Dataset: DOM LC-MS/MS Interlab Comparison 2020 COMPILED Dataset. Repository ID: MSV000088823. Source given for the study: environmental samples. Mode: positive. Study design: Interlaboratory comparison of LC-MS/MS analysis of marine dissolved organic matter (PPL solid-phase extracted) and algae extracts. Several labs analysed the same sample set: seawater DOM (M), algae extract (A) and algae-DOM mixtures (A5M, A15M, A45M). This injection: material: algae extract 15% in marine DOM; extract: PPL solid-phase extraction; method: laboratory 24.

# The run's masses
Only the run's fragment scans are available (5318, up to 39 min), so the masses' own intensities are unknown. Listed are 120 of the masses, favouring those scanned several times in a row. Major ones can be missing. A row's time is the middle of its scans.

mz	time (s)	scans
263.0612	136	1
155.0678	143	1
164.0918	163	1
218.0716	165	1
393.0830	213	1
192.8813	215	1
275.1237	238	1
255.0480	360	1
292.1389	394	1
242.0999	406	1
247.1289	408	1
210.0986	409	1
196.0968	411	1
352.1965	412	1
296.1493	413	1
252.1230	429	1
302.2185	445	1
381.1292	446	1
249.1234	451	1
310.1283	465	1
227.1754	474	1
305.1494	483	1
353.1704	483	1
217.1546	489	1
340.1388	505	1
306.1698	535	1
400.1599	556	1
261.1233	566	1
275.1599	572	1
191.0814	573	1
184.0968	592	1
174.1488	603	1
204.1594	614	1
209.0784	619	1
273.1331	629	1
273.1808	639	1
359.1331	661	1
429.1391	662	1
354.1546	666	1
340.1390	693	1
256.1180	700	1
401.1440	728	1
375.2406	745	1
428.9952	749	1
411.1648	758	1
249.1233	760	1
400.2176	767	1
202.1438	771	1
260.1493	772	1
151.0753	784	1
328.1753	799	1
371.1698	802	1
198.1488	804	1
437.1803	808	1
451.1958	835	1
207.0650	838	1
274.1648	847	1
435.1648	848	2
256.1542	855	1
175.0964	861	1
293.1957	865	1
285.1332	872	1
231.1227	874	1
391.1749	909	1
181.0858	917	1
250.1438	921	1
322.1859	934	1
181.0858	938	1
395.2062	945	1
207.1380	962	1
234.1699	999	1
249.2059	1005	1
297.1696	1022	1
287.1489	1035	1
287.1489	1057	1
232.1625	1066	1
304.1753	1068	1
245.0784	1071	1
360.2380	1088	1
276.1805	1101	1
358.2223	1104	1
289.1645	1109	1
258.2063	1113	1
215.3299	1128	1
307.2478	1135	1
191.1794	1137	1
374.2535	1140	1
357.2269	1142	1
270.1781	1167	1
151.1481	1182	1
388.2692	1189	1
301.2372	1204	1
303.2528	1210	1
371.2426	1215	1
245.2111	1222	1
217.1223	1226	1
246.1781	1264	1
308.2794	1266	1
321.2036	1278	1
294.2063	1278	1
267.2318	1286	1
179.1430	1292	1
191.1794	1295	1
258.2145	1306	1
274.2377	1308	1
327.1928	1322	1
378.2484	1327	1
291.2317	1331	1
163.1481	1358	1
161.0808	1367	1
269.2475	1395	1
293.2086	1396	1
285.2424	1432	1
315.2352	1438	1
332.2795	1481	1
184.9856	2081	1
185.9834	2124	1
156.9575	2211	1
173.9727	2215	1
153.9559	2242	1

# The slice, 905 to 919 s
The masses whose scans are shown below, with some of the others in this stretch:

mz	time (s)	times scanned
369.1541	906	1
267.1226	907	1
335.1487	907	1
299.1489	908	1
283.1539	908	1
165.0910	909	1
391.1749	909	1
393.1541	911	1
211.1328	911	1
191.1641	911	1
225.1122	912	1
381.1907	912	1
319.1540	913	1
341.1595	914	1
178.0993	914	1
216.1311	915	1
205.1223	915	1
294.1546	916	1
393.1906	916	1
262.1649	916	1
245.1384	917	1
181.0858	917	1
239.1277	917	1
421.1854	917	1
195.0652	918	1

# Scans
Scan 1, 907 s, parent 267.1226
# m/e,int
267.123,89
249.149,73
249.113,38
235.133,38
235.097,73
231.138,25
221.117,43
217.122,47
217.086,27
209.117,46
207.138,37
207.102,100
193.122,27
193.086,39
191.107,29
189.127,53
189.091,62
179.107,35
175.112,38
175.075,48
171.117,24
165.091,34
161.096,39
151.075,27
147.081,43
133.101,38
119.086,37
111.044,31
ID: Ion formula probably C14H19O5+. Another ion of the same compound would help confirm this. Confidence 0.66.
Annotated peaks:
  267.123 C14H19O5+ (precursor)
  249.113 C14H17O4+ (H2O lost)
  235.097 C13H15O4+ (CH4O lost)
  221.117 C13H17O3+ (CH2O2 lost)
  217.086 C13H13O3+
  209.117 C12H17O3+ (C2H2O2 lost)
  207.102 C12H15O3+ (C2H4O2 lost)
  193.122 C12H17O2+ (C2H2O3 lost)
  193.086 C11H13O3+ (C3H6O2 lost)
  191.107 C12H15O2+ (C2H4O3 lost)
  189.127 C13H17O+ (CH2O4 lost)
  189.091 C12H13O2+ (C2H6O3 lost)
  179.107 C11H15O2+ (C3H4O3 lost)
  175.112 C12H15O+ (C2H4O4 lost)
  175.075 C11H11O2+ (C3H8O3 lost)
  171.117 C13H15+ (CH4O5 lost)
  165.091 C10H13O2+
  161.096 C11H13O+
  151.075 C9H11O2+
  147.081 C10H11O+
  133.101 C10H13+
  119.086 C9H11+
  111.044 C6H7O2+

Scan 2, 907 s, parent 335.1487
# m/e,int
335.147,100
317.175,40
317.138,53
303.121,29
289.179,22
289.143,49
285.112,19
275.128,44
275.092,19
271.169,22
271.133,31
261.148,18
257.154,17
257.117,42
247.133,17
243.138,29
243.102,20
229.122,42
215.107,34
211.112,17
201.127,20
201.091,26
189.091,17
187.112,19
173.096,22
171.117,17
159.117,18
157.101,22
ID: The ion is C18H23O6+. Confidence 1.00.
Annotated peaks:
  335.147 C18H23O6+ (precursor)
  317.138 C18H21O5+ (H2O lost)
  289.143 C17H21O4+ (CH2O2 lost)
  285.112 C17H17O4+
  275.128 C16H19O4+ (C2H4O2 lost)
  275.092 C15H15O5+ (C3H8O lost)
  271.133 C17H19O3+ (CH2O2 + H2O lost)
  261.148 C16H21O3+ (C2H2O3 lost)
  257.154 C17H21O2+ (CH2O4 lost)
  257.117 C16H17O3+ (C2H6O3 lost)
  247.133 C15H19O3+ (C3H4O3 lost)
  243.138 C16H19O2+ (C2H4O4 lost)
  243.102 C15H15O3+ (C3H8O3 lost)
  229.122 C15H17O2+
  215.107 C14H15O2+
  211.112 C15H15O+
  201.127 C14H17O+
  201.091 C13H13O2+
  189.091 C12H13O2+
  187.112 C13H15O+
  173.096 C12H13O+
  171.117 C13H15+
  159.117 C12H15+
  157.101 C12H13+

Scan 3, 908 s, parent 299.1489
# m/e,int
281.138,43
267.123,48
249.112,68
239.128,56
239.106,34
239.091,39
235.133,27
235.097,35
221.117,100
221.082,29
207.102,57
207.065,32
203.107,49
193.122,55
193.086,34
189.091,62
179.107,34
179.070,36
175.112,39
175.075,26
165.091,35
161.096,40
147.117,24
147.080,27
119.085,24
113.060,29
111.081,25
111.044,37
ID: C15H23O6+; most likely C15H22O6 as [M+H]+. No structure assigned. Confidence 0.89.
Annotated peaks:
  281.138 C15H21O5+ (H2O lost)
  267.123 C14H19O5+ (CH4O lost)
  249.112 C14H17O4+
  239.128 C13H19O4+ (C2H4O2 lost)
  239.091 C12H15O5+ (C3H8O lost)
  235.133 C14H19O3+ (CH2O2 + H2O lost)
  235.097 C13H15O4+
  221.117 C13H17O3+ (C2H6O3 lost)
  221.082 C12H13O4+
  207.102 C12H15O3+ (C3H8O3 lost)
  203.107 C13H15O2+
  193.122 C12H17O2+
  193.086 C11H13O3+
  189.091 C12H13O2+
  179.107 C11H15O2+
  179.070 C10H11O3+
  175.112 C12H15O+
  165.091 C10H13O2+
  161.096 C11H13O+
  147.117 C11H15+
  147.080 C10H11O+
  119.085 C9H11+
  113.060 C6H9O2+
  111.081 C7H11O+
  111.044 C6H7O2+

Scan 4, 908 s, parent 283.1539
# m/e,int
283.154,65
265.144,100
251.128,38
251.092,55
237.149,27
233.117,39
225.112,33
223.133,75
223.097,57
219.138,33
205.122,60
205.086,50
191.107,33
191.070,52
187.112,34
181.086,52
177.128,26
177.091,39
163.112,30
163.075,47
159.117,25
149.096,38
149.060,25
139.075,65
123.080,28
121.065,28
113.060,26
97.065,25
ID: The ion is C15H23O5+. This scan alone may not settle the call. Confidence 0.98.
Annotated peaks:
  283.154 C15H23O5+ (precursor)
  265.144 C15H21O4+ (H2O lost)
  251.128 C14H19O4+ (CH4O lost)
  237.149 C14H21O3+ (CH2O2 lost)
  233.117 C14H17O3+
  225.112 C12H17O4+ (C3H6O lost)
  223.133 C13H19O3+ (C2H4O2 lost)
  223.097 C12H15O4+ (C3H8O lost)
  219.138 C14H19O2+ (CH2O2 + H2O lost)
  205.122 C13H17O2+ (C2H6O3 lost)
  205.086 C12H13O3+
  191.107 C12H15O2+ (C3H8O3 lost)
  187.112 C13H15O+
  181.086 C10H13O3+
  177.128 C12H17O+
  177.091 C11H13O2+
  163.112 C11H15O+
  163.075 C10H11O2+
  159.117 C12H15+
  149.096 C10H13O+
  149.060 C9H9O2+
  139.075 C8H11O2+
  123.080 C8H11O+
  121.065 C8H9O+
  113.060 C6H9O2+
  97.065 C6H9O+

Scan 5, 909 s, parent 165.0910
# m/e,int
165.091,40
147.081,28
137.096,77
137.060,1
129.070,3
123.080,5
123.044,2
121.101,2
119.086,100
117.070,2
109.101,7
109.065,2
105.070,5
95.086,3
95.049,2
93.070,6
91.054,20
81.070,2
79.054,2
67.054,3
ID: The ion is C10H13O2+. Confidence 1.00.
Annotated peaks:
  165.091 C10H13O2+ (precursor)
  147.081 C10H11O+ (H2O lost)
  137.096 C9H13O+ (CO lost)
  123.080 C8H11O+ (C2H2O lost)
  119.086 C9H11+ (CH2O2 lost)
  109.101 C8H13+ (C2O2 lost)
  105.070 C8H9+ (C2H4O2 lost)
  93.070 C7H9+ (C3H4O2 lost)
  91.054 C7H7+ (C3H6O2 lost)

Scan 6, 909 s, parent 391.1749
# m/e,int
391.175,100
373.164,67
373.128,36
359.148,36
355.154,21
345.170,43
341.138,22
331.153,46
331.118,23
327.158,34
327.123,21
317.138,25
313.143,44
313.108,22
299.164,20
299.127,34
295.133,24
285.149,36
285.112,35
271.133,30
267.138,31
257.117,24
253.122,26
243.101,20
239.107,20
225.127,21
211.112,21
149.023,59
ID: C21H27O7+; most likely C21H26O7 as [M+H]+. No structure assigned. Confidence 0.83.
Annotated peaks:
  391.175 C21H27O7+ (precursor)
  373.164 C21H25O6+ (H2O lost)
  355.154 C21H23O5+ (2 H2O lost)
  345.170 C20H25O5+ (CH2O2 lost)
  341.138 C20H21O5+
  331.153 C19H23O5+ (C2H4O2 lost)
  331.118 C18H19O6+ (C3H8O lost)
  327.158 C20H23O4+ (CH2O2 + H2O lost)
  327.123 C19H19O5+
  317.138 C18H21O5+ (C3H6O2 lost)
  313.143 C19H21O4+ (C2H6O3 lost)
  313.108 C18H17O5+
  299.164 C19H23O3+ (C2H4O4 lost)
  299.127 C18H19O4+ (C3H8O3 lost)
  295.133 C19H19O3+
  285.149 C18H21O3+
  285.112 C17H17O4+
  271.133 C17H19O3+
  267.138 C18H19O2+
  257.117 C16H17O3+
  253.122 C17H17O2+
  243.101 C15H15O3+
  239.107 C16H15O2+
  225.127 C16H17O+
  211.112 C15H15O+
  149.023 C8H5O3+
Structure candidates for C21H26O7 [M+H]+, most likely first:
  COC1=CC(O)C2CC3OC(=O)CC4C(C)=C(OC)C(=O)C(C2(C)C1=O)C34C, p=8%
  Salvinorin B, COC(=O)C1CC(O)C(=O)C2C1(C)CCC1C(=O)OC(c3ccoc3)CC12C, p=6%
  other, p=86%

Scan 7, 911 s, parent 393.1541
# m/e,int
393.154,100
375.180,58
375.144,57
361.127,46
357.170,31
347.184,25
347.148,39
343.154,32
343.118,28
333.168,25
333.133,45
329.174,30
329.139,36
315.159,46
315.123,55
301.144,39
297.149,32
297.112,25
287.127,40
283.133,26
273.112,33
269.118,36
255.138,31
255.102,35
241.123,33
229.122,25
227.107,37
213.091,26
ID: C20H25O8+; most likely C20H24O8 as [M+H]+. No structure assigned. Confidence 0.86.
Annotated peaks:
  393.154 C20H25O8+ (precursor)
  375.144 C20H23O7+ (H2O lost)
  347.148 C19H23O6+ (CH2O2 lost)
  343.118 C19H19O6+
  333.133 C18H21O6+ (C2H4O2 lost)
  329.139 C19H21O5+ (CH2O2 + H2O lost)
  315.159 C19H23O4+ (CH2O4 lost)
  315.123 C18H19O5+ (C2H6O3 lost)
  301.144 C18H21O4+ (C2H4O4 lost)
  297.149 C19H21O3+ (CH4O5 lost)
  297.112 C18H17O4+
  287.127 C17H19O4+
  283.133 C18H19O3+
  273.112 C16H17O4+
  269.118 C17H17O3+
  255.138 C17H19O2+
  255.102 C16H15O3+
  241.123 C16H17O2+
  229.122 C15H17O2+
  227.107 C15H15O2+
  213.091 C14H13O2+

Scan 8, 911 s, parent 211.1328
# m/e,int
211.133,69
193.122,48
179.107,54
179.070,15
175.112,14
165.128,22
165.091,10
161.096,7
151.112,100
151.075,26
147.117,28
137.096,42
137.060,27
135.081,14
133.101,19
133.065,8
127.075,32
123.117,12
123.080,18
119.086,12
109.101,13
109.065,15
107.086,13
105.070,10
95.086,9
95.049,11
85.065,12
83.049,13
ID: The ion is C12H19O3+. Confidence 1.00.
Annotated peaks:
  211.133 C12H19O3+ (precursor)
  193.122 C12H17O2+ (H2O lost)
  179.107 C11H15O2+ (CH4O lost)
  175.112 C12H15O+ (2 H2O lost)
  165.128 C11H17O+ (CH2O2 lost)
  165.091 C10H13O2+ (C2H6O lost)
  161.096 C11H13O+
  151.112 C10H15O+ (C2H4O2 lost)
  151.075 C9H11O2+ (C3H8O lost)
  147.117 C11H15+ (CH2O2 + H2O lost)
  137.096 C9H13O+ (C3H6O2 lost)
  137.060 C8H9O2+ (C4H10O lost)
  135.081 C9H11O+ (C3H8O2 lost)
  133.101 C10H13+ (C2H6O3 lost)
  133.065 C9H9O+
  127.075 C7H11O2+ (C5H8O lost)
  123.117 C9H15+ (C3H4O3 lost)
  123.080 C8H11O+ (C4H8O2 lost)
  119.086 C9H11+ (C3H8O3 lost)
  109.101 C8H13+
  109.065 C7H9O+
  107.086 C8H11+
  105.070 C8H9+
  95.086 C7H11+
  95.049 C6H7O+
  85.065 C5H9O+
  83.049 C5H7O+

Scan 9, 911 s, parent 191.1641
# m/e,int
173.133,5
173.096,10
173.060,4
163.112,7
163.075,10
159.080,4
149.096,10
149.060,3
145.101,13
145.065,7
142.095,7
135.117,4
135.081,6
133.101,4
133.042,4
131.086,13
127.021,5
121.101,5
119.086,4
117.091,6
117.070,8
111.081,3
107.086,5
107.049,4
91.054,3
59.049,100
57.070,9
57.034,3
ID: C10H23O3+; most likely C10H22O3 as [M+H]+. No structure assigned. Confidence 0.94. Likely class: Organooxygen compounds.
Annotated peaks:
  121.101 C9H13+
  117.091 C6H13O2+ (C4H10O lost)
  107.086 C8H11+
  59.049 C3H7O+
  57.070 C4H9+

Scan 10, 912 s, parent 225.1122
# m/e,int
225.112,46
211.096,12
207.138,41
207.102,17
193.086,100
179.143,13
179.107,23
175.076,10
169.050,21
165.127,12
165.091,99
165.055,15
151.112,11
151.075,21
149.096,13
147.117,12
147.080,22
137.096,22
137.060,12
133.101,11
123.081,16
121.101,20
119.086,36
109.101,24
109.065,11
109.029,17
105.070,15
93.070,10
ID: C12H17O4+; most likely C12H16O4 as [M+H]+. No structure assigned. Confidence 0.84.
Annotated peaks:
  225.112 C12H17O4+ (precursor)
  211.096 C11H15O4+ (CH2 lost)
  207.102 C12H15O3+ (H2O lost)
  193.086 C11H13O3+ (CH4O lost)
  179.107 C11H15O2+ (CH2O2 lost)
  175.076 C11H11O2+
  169.050 C8H9O4+ (C4H8 lost)
  165.091 C10H13O2+ (C2H4O2 lost)
  165.055 C9H9O3+ (C3H8O lost)
  151.112 C10H15O+ (C2H2O3 lost)
  151.075 C9H11O2+ (C3H6O2 lost)
  149.096 C10H13O+ (C2H4O3 lost)
  147.117 C11H15+ (CH2O4 lost)
  147.080 C10H11O+ (C2H6O3 lost)
  137.096 C9H13O+ (C3H4O3 lost)
  137.060 C8H9O2+ (C4H8O2 lost)
  133.101 C10H13+ (C2H4O4 lost)
  123.081 C8H11O+
  121.101 C9H13+
  119.086 C9H11+
  109.101 C8H13+
  109.065 C7H9O+
  109.029 C6H5O2+
  105.070 C8H9+
  93.070 C7H9+

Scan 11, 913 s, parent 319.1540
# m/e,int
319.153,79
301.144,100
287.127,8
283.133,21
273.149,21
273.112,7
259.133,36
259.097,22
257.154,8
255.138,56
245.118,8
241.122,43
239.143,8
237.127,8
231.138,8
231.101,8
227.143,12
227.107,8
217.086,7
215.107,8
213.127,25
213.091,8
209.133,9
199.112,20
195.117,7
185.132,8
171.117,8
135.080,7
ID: The ion is C18H23O5+. Confidence 1.00.
Annotated peaks:
  319.153 C18H23O5+ (precursor)
  301.144 C18H21O4+ (H2O lost)
  287.127 C17H19O4+ (CH4O lost)
  283.133 C18H19O3+ (2 H2O lost)
  273.149 C17H21O3+ (CH2O2 lost)
  273.112 C16H17O4+ (C2H6O lost)
  259.133 C16H19O3+ (C2H4O2 lost)
  259.097 C15H15O4+ (C3H8O lost)
  257.154 C17H21O2+ (CH2O3 lost)
  255.138 C17H19O2+ (CH2O2 + H2O lost)
  245.118 C15H17O3+ (C3H6O2 lost)
  241.122 C16H17O2+ (C2H6O3 lost)
  239.143 C17H19O+ (CH4O4 lost)
  237.127 C17H17O+
  231.138 C15H19O2+ (C3H4O3 lost)
  231.101 C14H15O3+ (C4H8O2 lost)
  227.143 C16H19O+ (C2H4O4 lost)
  227.107 C15H15O2+ (C3H8O3 lost)
  217.086 C13H13O3+
  215.107 C14H15O2+
  213.127 C15H17O+
  213.091 C14H13O2+
  209.133 C16H17+
  199.112 C14H15O+
  195.117 C15H15+
  185.132 C14H17+
  171.117 C13H15+
  135.080 C9H11O+

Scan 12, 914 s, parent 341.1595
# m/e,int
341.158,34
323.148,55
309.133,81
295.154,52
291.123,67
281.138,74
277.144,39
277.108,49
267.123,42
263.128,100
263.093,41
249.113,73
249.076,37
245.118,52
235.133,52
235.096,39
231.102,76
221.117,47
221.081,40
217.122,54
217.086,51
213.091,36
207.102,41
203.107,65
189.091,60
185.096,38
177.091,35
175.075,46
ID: C17H25O7+; most likely C17H24O7 as [M+H]+. No structure assigned. Confidence 0.95.
Annotated peaks:
  341.158 C17H25O7+ (precursor)
  323.148 C17H23O6+ (H2O lost)
  309.133 C16H21O6+ (CH4O lost)
  295.154 C16H23O5+ (CH2O2 lost)
  291.123 C16H19O5+
  281.138 C15H21O5+ (C2H4O2 lost)
  277.144 C16H21O4+ (CH2O2 + H2O lost)
  277.108 C15H17O5+
  267.123 C14H19O5+ (C3H6O2 lost)
  263.128 C15H19O4+ (C2H6O3 lost)
  263.093 C14H15O5+
  249.113 C14H17O4+ (C3H8O3 lost)
  245.118 C15H17O3+
  235.133 C14H19O3+
  235.096 C13H15O4+
  231.102 C14H15O3+
  221.117 C13H17O3+
  221.081 C12H13O4+
  217.122 C14H17O2+
  213.091 C14H13O2+
  207.102 C12H15O3+
  203.107 C13H15O2+
  189.091 C12H13O2+
  185.096 C13H13O+
  177.091 C11H13O2+
  175.075 C11H11O2+

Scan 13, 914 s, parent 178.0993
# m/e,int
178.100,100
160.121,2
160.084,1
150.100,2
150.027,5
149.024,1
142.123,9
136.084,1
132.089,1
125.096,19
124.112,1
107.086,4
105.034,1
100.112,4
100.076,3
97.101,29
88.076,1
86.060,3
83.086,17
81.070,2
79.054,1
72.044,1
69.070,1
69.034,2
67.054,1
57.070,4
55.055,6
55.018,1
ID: C8H17ClNO+; most likely C8H16ClNO as [M+H]+. No structure assigned. Confidence 0.87.
Annotated peaks:
  178.100 C8H17ClNO+ (precursor)
  142.123 C8H16NO+ (HCl lost)
  100.112 C6H14N+ (C2H3ClO lost)
  100.076 C5H10NO+ (C3H7Cl lost)
  97.101 C7H13+ (CH4ClNO lost)
  86.060 C4H8NO+ (C4H9Cl lost)
  83.086 C6H11+ (C2H6ClNO lost)
  81.070 C6H9+
  72.044 C3H6NO+
  69.070 C5H9+
  69.034 C4H5O+
  57.070 C4H9+
  55.055 C4H7+
Structure candidates for C8H16ClNO [M+H]+, most likely first:
  8-chlorooctanamide, NC(=O)CCCCCCCCl, p=34%
  3-chlorooctanamide, CCCCCC(Cl)CC(N)=O, p=6%
  other, p=60%

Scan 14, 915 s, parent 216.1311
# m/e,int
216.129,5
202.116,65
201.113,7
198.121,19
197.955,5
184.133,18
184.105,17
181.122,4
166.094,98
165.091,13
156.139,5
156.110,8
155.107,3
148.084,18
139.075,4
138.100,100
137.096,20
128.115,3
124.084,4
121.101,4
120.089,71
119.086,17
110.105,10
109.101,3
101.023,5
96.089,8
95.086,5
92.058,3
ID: The ion is C11H19O4+. What was isolated is the M+1 isotope of that ion.

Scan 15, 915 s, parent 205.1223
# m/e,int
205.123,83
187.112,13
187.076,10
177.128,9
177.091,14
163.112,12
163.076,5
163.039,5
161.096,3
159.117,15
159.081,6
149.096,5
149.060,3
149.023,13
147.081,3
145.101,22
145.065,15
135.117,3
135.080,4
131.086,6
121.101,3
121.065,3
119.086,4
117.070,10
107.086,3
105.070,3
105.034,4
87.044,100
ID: The ion is C13H17O2+. Confidence 0.99.
Annotated peaks:
  205.123 C13H17O2+ (precursor)
  187.112 C13H15O+ (H2O lost)
  177.128 C12H17O+ (CO lost)
  177.091 C11H13O2+ (C2H4 lost)
  163.112 C11H15O+ (C2H2O lost)
  163.076 C10H11O2+ (C3H6 lost)
  159.117 C12H15+ (CH2O2 lost)
  159.081 C11H11O+ (C2H6O lost)
  149.096 C10H13O+ (C3H4O lost)
  145.101 C11H13+ (C2H4O2 lost)
  145.065 C10H9O+ (C3H8O lost)
  131.086 C10H11+ (C3H6O2 lost)
  117.070 C9H9+ (C4H8O2 lost)
  105.034 C7H5O+
  87.044 C4H7O2+

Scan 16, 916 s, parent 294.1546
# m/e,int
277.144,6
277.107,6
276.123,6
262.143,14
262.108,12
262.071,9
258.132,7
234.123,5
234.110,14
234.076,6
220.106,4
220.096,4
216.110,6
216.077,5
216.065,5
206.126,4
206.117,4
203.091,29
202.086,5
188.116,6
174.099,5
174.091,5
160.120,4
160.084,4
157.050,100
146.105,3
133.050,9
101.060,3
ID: [M+NH4]+ of C12H20O7; probably Triethyl citrate, CCOC(=O)CC(O)(CC(=O)OCC)C(=O)OCC or a near isomer. Confidence 0.86.
Annotated peaks:
  203.091 C9H15O5+ (C3H9NO2 lost)
  174.091 C11H12NO+
  157.050 C7H9O4+
  133.050 C5H9O4+
Structure candidates for C12H20O7 [M+NH4]+, most likely first:
  Triethyl citrate, CCOC(=O)CC(O)(CC(=O)OCC)C(=O)OCC, p=12%
  other, p=88%

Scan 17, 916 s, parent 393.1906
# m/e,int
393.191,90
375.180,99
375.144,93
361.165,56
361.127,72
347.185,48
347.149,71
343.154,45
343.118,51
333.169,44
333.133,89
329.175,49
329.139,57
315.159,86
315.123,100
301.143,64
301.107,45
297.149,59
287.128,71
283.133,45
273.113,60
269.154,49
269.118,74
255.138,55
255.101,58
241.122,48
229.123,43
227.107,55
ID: The ion is C21H29O7+. Confidence 0.98.
Annotated peaks:
  393.191 C21H29O7+ (precursor)
  375.180 C21H27O6+ (H2O lost)
  361.165 C20H25O6+ (CH4O lost)
  347.185 C20H27O5+ (CH2O2 lost)
  347.149 C19H23O6+ (C2H6O lost)
  343.154 C20H23O5+
  333.169 C19H25O5+ (C2H4O2 lost)
  333.133 C18H21O6+ (C3H8O lost)
  329.175 C20H25O4+ (CH2O2 + H2O lost)
  329.139 C19H21O5+
  315.159 C19H23O4+ (C2H6O3 lost)
  315.123 C18H19O5+
  301.143 C18H21O4+ (C3H8O3 lost)
  297.149 C19H21O3+
  287.128 C17H19O4+
  283.133 C18H19O3+
  273.113 C16H17O4+
  269.154 C18H21O2+
  255.138 C17H19O2+
  241.122 C16H17O2+
  229.123 C15H17O2+
  227.107 C15H15O2+

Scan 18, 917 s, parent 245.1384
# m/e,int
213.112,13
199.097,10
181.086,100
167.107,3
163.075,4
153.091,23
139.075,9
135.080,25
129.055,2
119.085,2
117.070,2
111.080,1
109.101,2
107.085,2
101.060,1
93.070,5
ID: C12H21O5+; most likely C12H20O5 as [M+H]+. No structure assigned. Confidence 0.98.
Annotated peaks:
  213.112 C11H17O4+ (CH4O lost)
  199.097 C10H15O4+ (C2H6O lost)
  181.086 C10H13O3+
  163.075 C10H11O2+
  153.091 C9H13O2+ (C3H8O3 lost)
  139.075 C8H11O2+
  135.080 C9H11O+
  93.070 C7H9+

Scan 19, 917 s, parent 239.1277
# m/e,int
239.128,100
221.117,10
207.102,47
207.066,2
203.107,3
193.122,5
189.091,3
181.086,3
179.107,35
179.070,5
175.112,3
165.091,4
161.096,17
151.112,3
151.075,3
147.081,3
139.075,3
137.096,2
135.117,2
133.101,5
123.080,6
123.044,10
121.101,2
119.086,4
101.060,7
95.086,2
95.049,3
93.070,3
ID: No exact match. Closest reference: Methyl jasmonate, CCC=CCC1C(=O)CCC1CC(=O)OC ([M+H]+ 225.1485), shifted by +13.9793 (+O -H2). So [M+H]+ of C13H18O4. The scaffold is a hypothesis.
Annotated peaks:
  239.128 C13H19O4+ (precursor)
  221.117 C13H17O3+ (H2O lost)
  207.102 C12H15O3+ (CH4O lost)
  203.107 C13H15O2+ (2 H2O lost)
  193.122 C12H17O2+ (CH2O2 lost)
  189.091 C12H13O2+
  179.107 C11H15O2+ (C2H4O2 lost)
  179.070 C10H11O3+ (C3H8O lost)
  175.112 C12H15O+ (CH2O2 + H2O lost)
  165.091 C10H13O2+ (C3H6O2 lost)
  161.096 C11H13O+ (C2H6O3 lost)
  151.112 C10H15O+ (C3H4O3 lost)
  151.075 C9H11O2+ (C4H8O2 lost)
  147.081 C10H11O+ (C3H8O3 lost)
  137.096 C9H13O+
  133.101 C10H13+
  123.080 C8H11O+
  123.044 C7H7O2+
  121.101 C9H13+
  119.086 C9H11+
  95.086 C7H11+
  95.049 C6H7O+
  93.070 C7H9+

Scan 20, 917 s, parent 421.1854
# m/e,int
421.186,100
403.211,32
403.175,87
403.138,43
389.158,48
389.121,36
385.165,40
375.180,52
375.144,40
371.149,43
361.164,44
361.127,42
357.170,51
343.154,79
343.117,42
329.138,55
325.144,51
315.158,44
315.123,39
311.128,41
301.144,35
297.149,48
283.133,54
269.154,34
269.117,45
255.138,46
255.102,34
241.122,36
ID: C22H29O8+; most likely C22H28O8 as [M+H]+. No structure assigned. Confidence 0.89.
Annotated peaks:
  421.186 C22H29O8+ (precursor)
  403.175 C22H27O7+ (H2O lost)
  385.165 C22H25O6+ (2 H2O lost)
  375.180 C21H27O6+ (CH2O2 lost)
  375.144 C20H23O7+ (C2H6O lost)
  371.149 C21H23O6+
  361.164 C20H25O6+ (C2H4O2 lost)
  357.170 C21H25O5+ (CH2O2 + H2O lost)
  343.154 C20H23O5+ (C2H6O3 lost)
  343.117 C19H19O6+
  329.138 C19H21O5+ (C3H8O3 lost)
  325.144 C20H21O4+
  315.158 C19H23O4+
  315.123 C18H19O5+
  311.128 C19H19O4+
  301.144 C18H21O4+
  297.149 C19H21O3+
  283.133 C18H19O3+
  269.154 C18H21O2+
  269.117 C17H17O3+
  255.138 C17H19O2+
  255.102 C16H15O3+
  241.122 C16H17O2+

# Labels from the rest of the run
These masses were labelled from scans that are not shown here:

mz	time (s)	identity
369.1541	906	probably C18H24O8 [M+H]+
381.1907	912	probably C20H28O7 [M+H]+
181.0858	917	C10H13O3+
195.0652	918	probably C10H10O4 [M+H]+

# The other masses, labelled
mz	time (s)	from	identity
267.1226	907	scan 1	tentatively C14H19O5+
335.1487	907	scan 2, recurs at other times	C18H23O6+ (perhaps background, or a peak's tail)
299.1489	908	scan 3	probably C15H22O6 [M+H]+
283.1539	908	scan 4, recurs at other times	probably C15H23O5+ (perhaps background, or a peak's tail)
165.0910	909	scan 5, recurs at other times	C10H13O2+ (perhaps background, or a peak's tail)
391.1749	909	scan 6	probably C21H26O7 [M+H]+
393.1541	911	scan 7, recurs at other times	probably C20H24O8 [M+H]+ (perhaps background, or a peak's tail)
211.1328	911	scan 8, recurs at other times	C12H19O3+ (perhaps background, or a peak's tail)
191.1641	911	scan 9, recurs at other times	probably C10H22O3 [M+H]+ (perhaps background, or a peak's tail)
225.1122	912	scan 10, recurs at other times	probably C12H16O4 [M+H]+ (perhaps background, or a peak's tail)
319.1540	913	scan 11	C18H23O5+
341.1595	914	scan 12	probably C17H24O7 [M+H]+
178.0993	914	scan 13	probably C8H16ClNO [M+H]+
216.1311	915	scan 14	perhaps an isotope peak of C11H19O4+
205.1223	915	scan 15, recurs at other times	C13H17O2+ (perhaps background, or a peak's tail)
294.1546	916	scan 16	likely Triethyl citrate or an isomer, C12H20O7 [M+NH4]+, usually a lab contaminant
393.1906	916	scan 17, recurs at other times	C21H29O7+ (perhaps background, or a peak's tail)
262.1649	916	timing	probably [M+NH4]+ of the molecule that gives 245.1384 (C12H20O5)
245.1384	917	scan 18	probably C12H20O5 [M+H]+
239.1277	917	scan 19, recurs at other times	probably C13H18O4 [M+H]+ (perhaps background, or a peak's tail)
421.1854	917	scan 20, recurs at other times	probably C22H28O8 [M+H]+ (perhaps background, or a peak's tail)

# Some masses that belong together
- At 917 s, 2 masses probably come from one molecule, C12H20O5: 245.1384 [M+H]+ and 262.1649 [M+NH4]+.